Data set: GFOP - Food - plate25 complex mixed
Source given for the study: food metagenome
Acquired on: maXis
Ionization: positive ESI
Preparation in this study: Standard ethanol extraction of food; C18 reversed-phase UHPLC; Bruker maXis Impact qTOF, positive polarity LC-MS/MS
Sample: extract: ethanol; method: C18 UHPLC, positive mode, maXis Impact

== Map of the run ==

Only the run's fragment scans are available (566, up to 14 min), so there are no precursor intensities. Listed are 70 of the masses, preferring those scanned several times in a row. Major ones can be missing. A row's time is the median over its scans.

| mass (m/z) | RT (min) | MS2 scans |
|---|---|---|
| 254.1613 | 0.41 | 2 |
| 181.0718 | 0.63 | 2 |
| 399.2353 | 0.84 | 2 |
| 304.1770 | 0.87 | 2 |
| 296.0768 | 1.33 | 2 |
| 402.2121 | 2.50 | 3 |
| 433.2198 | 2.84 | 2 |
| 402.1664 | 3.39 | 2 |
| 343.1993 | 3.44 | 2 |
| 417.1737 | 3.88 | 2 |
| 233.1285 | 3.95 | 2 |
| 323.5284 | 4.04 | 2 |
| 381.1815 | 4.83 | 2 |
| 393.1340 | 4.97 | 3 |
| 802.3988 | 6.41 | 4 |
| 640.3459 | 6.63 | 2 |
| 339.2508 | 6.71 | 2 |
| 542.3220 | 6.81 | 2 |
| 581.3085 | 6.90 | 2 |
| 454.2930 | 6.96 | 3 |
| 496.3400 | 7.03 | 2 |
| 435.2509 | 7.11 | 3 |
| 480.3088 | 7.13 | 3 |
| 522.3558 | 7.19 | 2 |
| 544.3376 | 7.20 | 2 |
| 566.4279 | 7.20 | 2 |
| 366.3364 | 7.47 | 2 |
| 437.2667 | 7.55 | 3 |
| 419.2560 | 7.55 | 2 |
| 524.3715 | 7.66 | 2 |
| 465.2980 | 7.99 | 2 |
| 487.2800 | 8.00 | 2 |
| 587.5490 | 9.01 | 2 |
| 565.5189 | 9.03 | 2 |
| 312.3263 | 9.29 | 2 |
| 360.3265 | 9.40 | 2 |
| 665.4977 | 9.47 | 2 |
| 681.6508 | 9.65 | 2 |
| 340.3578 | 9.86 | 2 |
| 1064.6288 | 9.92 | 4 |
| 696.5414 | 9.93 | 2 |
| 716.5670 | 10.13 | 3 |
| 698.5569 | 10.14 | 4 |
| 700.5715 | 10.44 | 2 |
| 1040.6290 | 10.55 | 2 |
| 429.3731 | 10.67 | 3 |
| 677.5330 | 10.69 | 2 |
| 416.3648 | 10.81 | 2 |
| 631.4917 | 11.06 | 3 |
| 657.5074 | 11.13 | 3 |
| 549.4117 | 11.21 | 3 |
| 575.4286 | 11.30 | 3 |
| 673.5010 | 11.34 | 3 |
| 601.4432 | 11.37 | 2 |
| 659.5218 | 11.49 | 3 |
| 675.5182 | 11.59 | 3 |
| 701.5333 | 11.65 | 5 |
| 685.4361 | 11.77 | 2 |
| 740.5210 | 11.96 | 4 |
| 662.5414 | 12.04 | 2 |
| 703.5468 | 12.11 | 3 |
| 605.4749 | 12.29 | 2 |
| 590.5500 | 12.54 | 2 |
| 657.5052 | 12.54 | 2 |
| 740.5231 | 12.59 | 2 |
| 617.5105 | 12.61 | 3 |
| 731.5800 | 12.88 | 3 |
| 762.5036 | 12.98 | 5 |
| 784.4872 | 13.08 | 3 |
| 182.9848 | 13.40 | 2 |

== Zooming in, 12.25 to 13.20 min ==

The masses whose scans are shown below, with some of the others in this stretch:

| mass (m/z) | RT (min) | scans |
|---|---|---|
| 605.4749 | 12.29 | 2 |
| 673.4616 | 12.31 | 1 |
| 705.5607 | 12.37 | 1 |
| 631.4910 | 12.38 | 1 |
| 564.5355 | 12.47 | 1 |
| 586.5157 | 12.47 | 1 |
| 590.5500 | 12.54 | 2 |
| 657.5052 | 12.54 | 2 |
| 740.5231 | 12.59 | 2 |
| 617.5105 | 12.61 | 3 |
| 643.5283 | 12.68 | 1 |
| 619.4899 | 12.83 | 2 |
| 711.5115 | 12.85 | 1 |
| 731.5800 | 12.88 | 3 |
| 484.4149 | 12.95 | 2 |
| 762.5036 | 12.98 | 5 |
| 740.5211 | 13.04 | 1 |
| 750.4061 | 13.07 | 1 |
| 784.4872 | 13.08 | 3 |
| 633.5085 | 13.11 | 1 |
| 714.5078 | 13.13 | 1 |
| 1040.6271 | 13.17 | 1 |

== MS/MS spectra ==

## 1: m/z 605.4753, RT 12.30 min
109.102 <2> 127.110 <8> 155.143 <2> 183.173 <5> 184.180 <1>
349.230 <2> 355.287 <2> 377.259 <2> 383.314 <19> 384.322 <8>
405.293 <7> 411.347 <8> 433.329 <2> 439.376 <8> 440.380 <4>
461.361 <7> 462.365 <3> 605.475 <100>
C35H66NaO6+; most likely C35H66O6 as [M+Na]+. No structure assigned. Likely class: Glycerolipids. A better scan would help confirm this.
Assigned peaks: m/z 605.475 precursor; m/z 461.361 C27H50NaO4+; m/z 433.329 C25H46NaO4+; m/z 411.347 C25H47O4+; m/z 155.143 C10H19O+; m/z 109.102 C8H13+

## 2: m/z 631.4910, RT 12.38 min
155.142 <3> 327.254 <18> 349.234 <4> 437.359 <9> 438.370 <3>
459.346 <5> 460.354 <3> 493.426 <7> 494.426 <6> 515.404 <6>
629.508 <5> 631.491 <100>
Ion formula C37H68NaO6+; adduct and structure open.

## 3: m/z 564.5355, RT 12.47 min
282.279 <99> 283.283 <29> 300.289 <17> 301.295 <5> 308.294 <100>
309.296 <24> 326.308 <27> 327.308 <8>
C36H70NO3+; most likely C36H69NO3 as [M+H]+. No structure assigned. Likely class: Fatty Acyls.
Assigned peaks: m/z 308.294 C20H38NO+; m/z 300.289 C18H38NO2+; m/z 282.279 C18H36NO+
Ranked candidates for C36H69NO3 [M+H]+: CCCCCCCCC=CCCCCCCCC(=O)OCCNC(=O)CCCCCCCCCCCCCCC (in silico), p=10%; CCCCCCCCC=CCCCCCCCC(=O)NCCOC(=O)CCCCCCCCCCCCCCC (in silico), p=9%; N-hexadecanoyl-N-(2-hydroxyethyl)octadec-9-enamide, CCCCCCCCC=CCCCCCCCC(=O)N(CCO)C(=O)CCCCCCCCCCCCCCC, p=5%; not listed, p=76%

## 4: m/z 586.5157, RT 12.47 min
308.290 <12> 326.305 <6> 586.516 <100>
Elutes with scan 3, and the two masses fit one molecule, C36H69NO3, as [M+H]+ there and [M+Na]+ here. That would make the ion C36H69NNaO3+.

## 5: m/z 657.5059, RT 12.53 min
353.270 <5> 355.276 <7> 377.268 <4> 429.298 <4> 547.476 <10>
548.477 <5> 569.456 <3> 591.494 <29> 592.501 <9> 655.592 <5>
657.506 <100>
C39H70NaO6+; most likely C39H70O6 as [M+Na]+. No structure assigned. Likely class: Glycerolipids.
Assigned peaks: m/z 657.506 precursor; m/z 591.494 C35H68NaO5+ loss of C4H2O; m/z 569.456 C37H61O4+; m/z 429.298 C25H42NaO4+; m/z 377.268 C23H37O4+

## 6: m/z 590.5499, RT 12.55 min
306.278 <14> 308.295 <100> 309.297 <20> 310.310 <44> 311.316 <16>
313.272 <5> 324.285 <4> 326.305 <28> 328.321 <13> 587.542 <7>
Tentatively 2-[(9Z)-octadecenoylamino]ethyl (9Z)-octadecenoate, CCCCCCCCC=CCCCCCCCC(=O)NCCOC(=O)CCCCCCCC=CCCCCCCCC or a related isomer (C38H71NO3, [M+H]+). Likely class: Fatty Acyls.
Assigned peaks: m/z 328.321 C20H42NO2+; m/z 326.305 C20H40NO2+; m/z 313.272 C19H37O3+; m/z 310.310 C20H40NO+; m/z 308.295 C20H38NO+; m/z 306.278 C20H36NO+

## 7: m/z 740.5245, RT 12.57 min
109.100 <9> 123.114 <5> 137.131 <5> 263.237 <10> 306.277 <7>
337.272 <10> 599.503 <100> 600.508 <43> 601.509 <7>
Lipid: PE 36:4 (C41H74NO8P, [M+H]+).
Assigned peaks: m/z 599.503 C39H67O4+; m/z 337.272 C21H37O3+; m/z 263.237 C18H31O+

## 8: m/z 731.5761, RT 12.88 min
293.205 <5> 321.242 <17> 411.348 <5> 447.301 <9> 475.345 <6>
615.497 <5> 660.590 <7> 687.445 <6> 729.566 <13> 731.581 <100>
Best ion formula, uncertain: C43H80NaO7+.

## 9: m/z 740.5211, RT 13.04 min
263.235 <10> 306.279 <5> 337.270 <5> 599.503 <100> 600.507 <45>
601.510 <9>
Fragments are those of a phosphatidylethanolamine. Mass fits PE 36:4, C41H74NO8P, as [M+H]+.
Assigned peaks: m/z 599.503 C39H67O4+; m/z 306.279 C20H36NO+

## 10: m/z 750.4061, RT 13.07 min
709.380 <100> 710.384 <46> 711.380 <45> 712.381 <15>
Tentative formulas, best first: C39H60NO13+, score 0.32.

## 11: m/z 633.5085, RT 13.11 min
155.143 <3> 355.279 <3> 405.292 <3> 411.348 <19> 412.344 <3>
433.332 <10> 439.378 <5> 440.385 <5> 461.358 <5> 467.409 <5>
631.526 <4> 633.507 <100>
Best ion formula, uncertain: C37H70NaO6+.
Assigned peaks: m/z 633.507 precursor; m/z 467.409 C29H55O4+; m/z 461.358 C27H50NaO4+; m/z 439.378 C27H51O4+; m/z 411.348 C25H47O4+; m/z 155.143 C10H19O+

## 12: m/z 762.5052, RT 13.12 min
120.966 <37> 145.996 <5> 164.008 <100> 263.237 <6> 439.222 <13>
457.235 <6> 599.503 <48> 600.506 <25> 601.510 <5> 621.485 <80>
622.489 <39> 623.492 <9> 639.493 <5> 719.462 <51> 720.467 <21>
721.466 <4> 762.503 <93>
Elutes with scan 9, and together they fit one molecule, C41H74NO8P, as [M+H]+ there and [M+Na]+ here. That would make the ion C41H74NNaO8P+.
Assigned peaks: m/z 762.503 precursor; m/z 719.462 C39H69NaO8P+ loss of C2H5N; m/z 599.503 C39H67O4+; m/z 457.235 C23H38O7P+; m/z 439.222 C21H37NaO6P+; m/z 263.237 C18H31O+; m/z 164.008 C2H8NNaO4P+

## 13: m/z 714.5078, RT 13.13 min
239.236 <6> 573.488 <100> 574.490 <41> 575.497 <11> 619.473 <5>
Level 3: PE 34:3 | C39H72NO8P | [M+H]+. Only the total of carbons and double bonds is known.
Assigned peaks: m/z 573.488 C37H65O4+; m/z 239.236 C16H31O+

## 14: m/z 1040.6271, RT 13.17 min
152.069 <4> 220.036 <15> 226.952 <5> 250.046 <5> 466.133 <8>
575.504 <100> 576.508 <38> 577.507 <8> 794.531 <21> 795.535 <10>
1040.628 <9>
C51H95NO18P+; most likely C51H94NO18P as [M+H]+. No structure assigned.
Assigned peaks: m/z 1040.628 precursor; m/z 575.504 C37H67O4+; m/z 220.036 C7H11NO5P+

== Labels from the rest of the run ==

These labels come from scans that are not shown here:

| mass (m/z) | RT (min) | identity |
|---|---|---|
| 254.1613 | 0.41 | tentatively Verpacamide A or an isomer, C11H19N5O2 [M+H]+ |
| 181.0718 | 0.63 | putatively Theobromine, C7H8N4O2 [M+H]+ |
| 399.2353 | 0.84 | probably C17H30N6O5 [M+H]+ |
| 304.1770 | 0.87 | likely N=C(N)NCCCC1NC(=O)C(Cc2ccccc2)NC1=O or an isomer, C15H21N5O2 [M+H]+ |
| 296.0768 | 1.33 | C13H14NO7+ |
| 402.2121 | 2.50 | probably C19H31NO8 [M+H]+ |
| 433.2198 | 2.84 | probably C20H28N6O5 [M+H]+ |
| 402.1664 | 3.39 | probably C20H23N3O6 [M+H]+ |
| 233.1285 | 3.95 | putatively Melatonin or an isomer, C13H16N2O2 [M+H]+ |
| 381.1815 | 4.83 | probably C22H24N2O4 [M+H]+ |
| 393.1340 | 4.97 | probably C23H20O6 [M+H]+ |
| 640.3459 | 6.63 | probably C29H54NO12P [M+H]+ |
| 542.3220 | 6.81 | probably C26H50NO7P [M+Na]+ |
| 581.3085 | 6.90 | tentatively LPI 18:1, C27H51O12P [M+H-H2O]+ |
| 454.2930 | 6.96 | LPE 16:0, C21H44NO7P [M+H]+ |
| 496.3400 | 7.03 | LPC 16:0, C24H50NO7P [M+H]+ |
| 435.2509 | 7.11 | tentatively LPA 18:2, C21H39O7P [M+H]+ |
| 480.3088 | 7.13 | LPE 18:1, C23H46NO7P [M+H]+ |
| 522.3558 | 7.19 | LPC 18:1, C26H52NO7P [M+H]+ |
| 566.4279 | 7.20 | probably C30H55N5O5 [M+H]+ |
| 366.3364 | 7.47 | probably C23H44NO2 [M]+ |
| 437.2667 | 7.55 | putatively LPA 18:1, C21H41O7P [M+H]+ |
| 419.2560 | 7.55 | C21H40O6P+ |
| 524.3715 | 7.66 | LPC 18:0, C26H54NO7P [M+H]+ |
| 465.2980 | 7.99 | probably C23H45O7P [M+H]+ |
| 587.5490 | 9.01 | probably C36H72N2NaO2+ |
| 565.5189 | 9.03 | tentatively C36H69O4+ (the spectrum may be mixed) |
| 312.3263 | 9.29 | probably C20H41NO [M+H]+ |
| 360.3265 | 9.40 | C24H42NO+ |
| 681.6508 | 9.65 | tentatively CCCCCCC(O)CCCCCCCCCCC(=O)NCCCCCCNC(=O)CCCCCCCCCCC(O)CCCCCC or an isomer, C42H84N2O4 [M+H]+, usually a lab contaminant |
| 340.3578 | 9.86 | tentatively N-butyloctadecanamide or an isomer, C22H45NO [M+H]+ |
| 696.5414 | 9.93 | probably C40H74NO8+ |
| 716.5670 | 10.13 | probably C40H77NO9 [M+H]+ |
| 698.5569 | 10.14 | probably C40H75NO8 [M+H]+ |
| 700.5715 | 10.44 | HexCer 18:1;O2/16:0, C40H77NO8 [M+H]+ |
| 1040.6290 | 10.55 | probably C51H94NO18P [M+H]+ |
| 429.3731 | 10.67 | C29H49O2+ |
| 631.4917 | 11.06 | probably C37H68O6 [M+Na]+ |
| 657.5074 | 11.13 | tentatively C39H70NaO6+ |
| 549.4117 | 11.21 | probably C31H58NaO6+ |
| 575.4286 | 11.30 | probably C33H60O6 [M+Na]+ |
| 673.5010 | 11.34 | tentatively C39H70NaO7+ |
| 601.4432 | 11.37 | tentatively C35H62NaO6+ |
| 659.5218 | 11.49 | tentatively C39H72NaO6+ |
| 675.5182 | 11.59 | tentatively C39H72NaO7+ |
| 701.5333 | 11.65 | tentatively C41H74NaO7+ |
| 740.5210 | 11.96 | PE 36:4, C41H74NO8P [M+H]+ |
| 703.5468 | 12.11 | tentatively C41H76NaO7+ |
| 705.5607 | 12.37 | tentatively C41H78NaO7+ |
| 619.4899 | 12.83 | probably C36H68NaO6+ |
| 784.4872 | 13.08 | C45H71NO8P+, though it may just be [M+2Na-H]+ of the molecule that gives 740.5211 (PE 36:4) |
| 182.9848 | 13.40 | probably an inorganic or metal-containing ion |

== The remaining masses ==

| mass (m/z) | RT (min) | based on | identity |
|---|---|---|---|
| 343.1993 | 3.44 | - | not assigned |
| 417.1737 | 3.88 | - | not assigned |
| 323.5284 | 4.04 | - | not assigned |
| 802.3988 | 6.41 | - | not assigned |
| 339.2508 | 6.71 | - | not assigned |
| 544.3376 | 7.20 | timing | probably [M+Na]+ of the molecule that gives 522.3558 (LPC 18:1) |
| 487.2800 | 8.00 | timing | probably [M+Na]+ of the molecule that gives 465.2980 (C23H45O7P) |
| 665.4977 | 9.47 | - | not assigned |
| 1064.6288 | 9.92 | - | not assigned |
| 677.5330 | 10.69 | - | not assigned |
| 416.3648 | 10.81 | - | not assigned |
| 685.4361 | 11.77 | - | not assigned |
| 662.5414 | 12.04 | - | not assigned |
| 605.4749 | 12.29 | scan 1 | probably C35H66O6 [M+Na]+ |
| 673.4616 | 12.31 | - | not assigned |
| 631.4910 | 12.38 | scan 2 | probably C37H68NaO6+ |
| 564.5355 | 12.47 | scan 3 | probably C36H69NO3 [M+H]+ |
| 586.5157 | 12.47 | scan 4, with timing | probably [M+Na]+ of the molecule that gives 564.5355 (C36H69NO3) |
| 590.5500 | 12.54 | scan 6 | tentatively 2-[(9Z)-octadecenoylamino]ethyl (9Z)-octadecenoate or an isomer, C38H71NO3 [M+H]+ |
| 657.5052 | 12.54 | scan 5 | probably C39H70O6 [M+Na]+ |
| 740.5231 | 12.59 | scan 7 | PE 36:4, C41H74NO8P [M+H]+ |
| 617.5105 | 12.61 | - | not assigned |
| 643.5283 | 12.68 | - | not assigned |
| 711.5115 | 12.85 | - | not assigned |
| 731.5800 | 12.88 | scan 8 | tentatively C43H80NaO7+ |
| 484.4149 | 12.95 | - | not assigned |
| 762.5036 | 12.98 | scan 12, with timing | probably [M+Na]+ of the molecule that gives 740.5211 (PE 36:4) |
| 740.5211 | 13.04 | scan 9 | PE 36:4, C41H74NO8P [M+H]+ |
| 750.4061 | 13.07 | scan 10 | not assigned |
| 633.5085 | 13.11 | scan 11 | tentatively C37H70NaO6+ |
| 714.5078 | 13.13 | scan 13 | PE 34:3, C39H72NO8P [M+H]+ |
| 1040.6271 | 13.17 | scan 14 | probably C51H94NO18P [M+H]+ |

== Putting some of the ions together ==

- At 7.19 min, 2 masses probably come from one molecule, LPC 18:1 (C26H52NO7P): 522.3558 [M+H]+ and 544.3376 [M+Na]+.
- At 7.99 min, 2 masses probably come from one molecule, C23H45O7P: 465.2980 [M+H]+ and 487.2800 [M+Na]+.
- At 12.47 min, 2 masses probably come from one molecule, C36H69NO3: 564.5355 [M+H]+ and 586.5157 [M+Na]+.
- At 13.04 min, 2 masses probably come from one molecule, PE 36:4 (C41H74NO8P): 740.5211 [M+H]+ and 762.5036 [M+Na]+.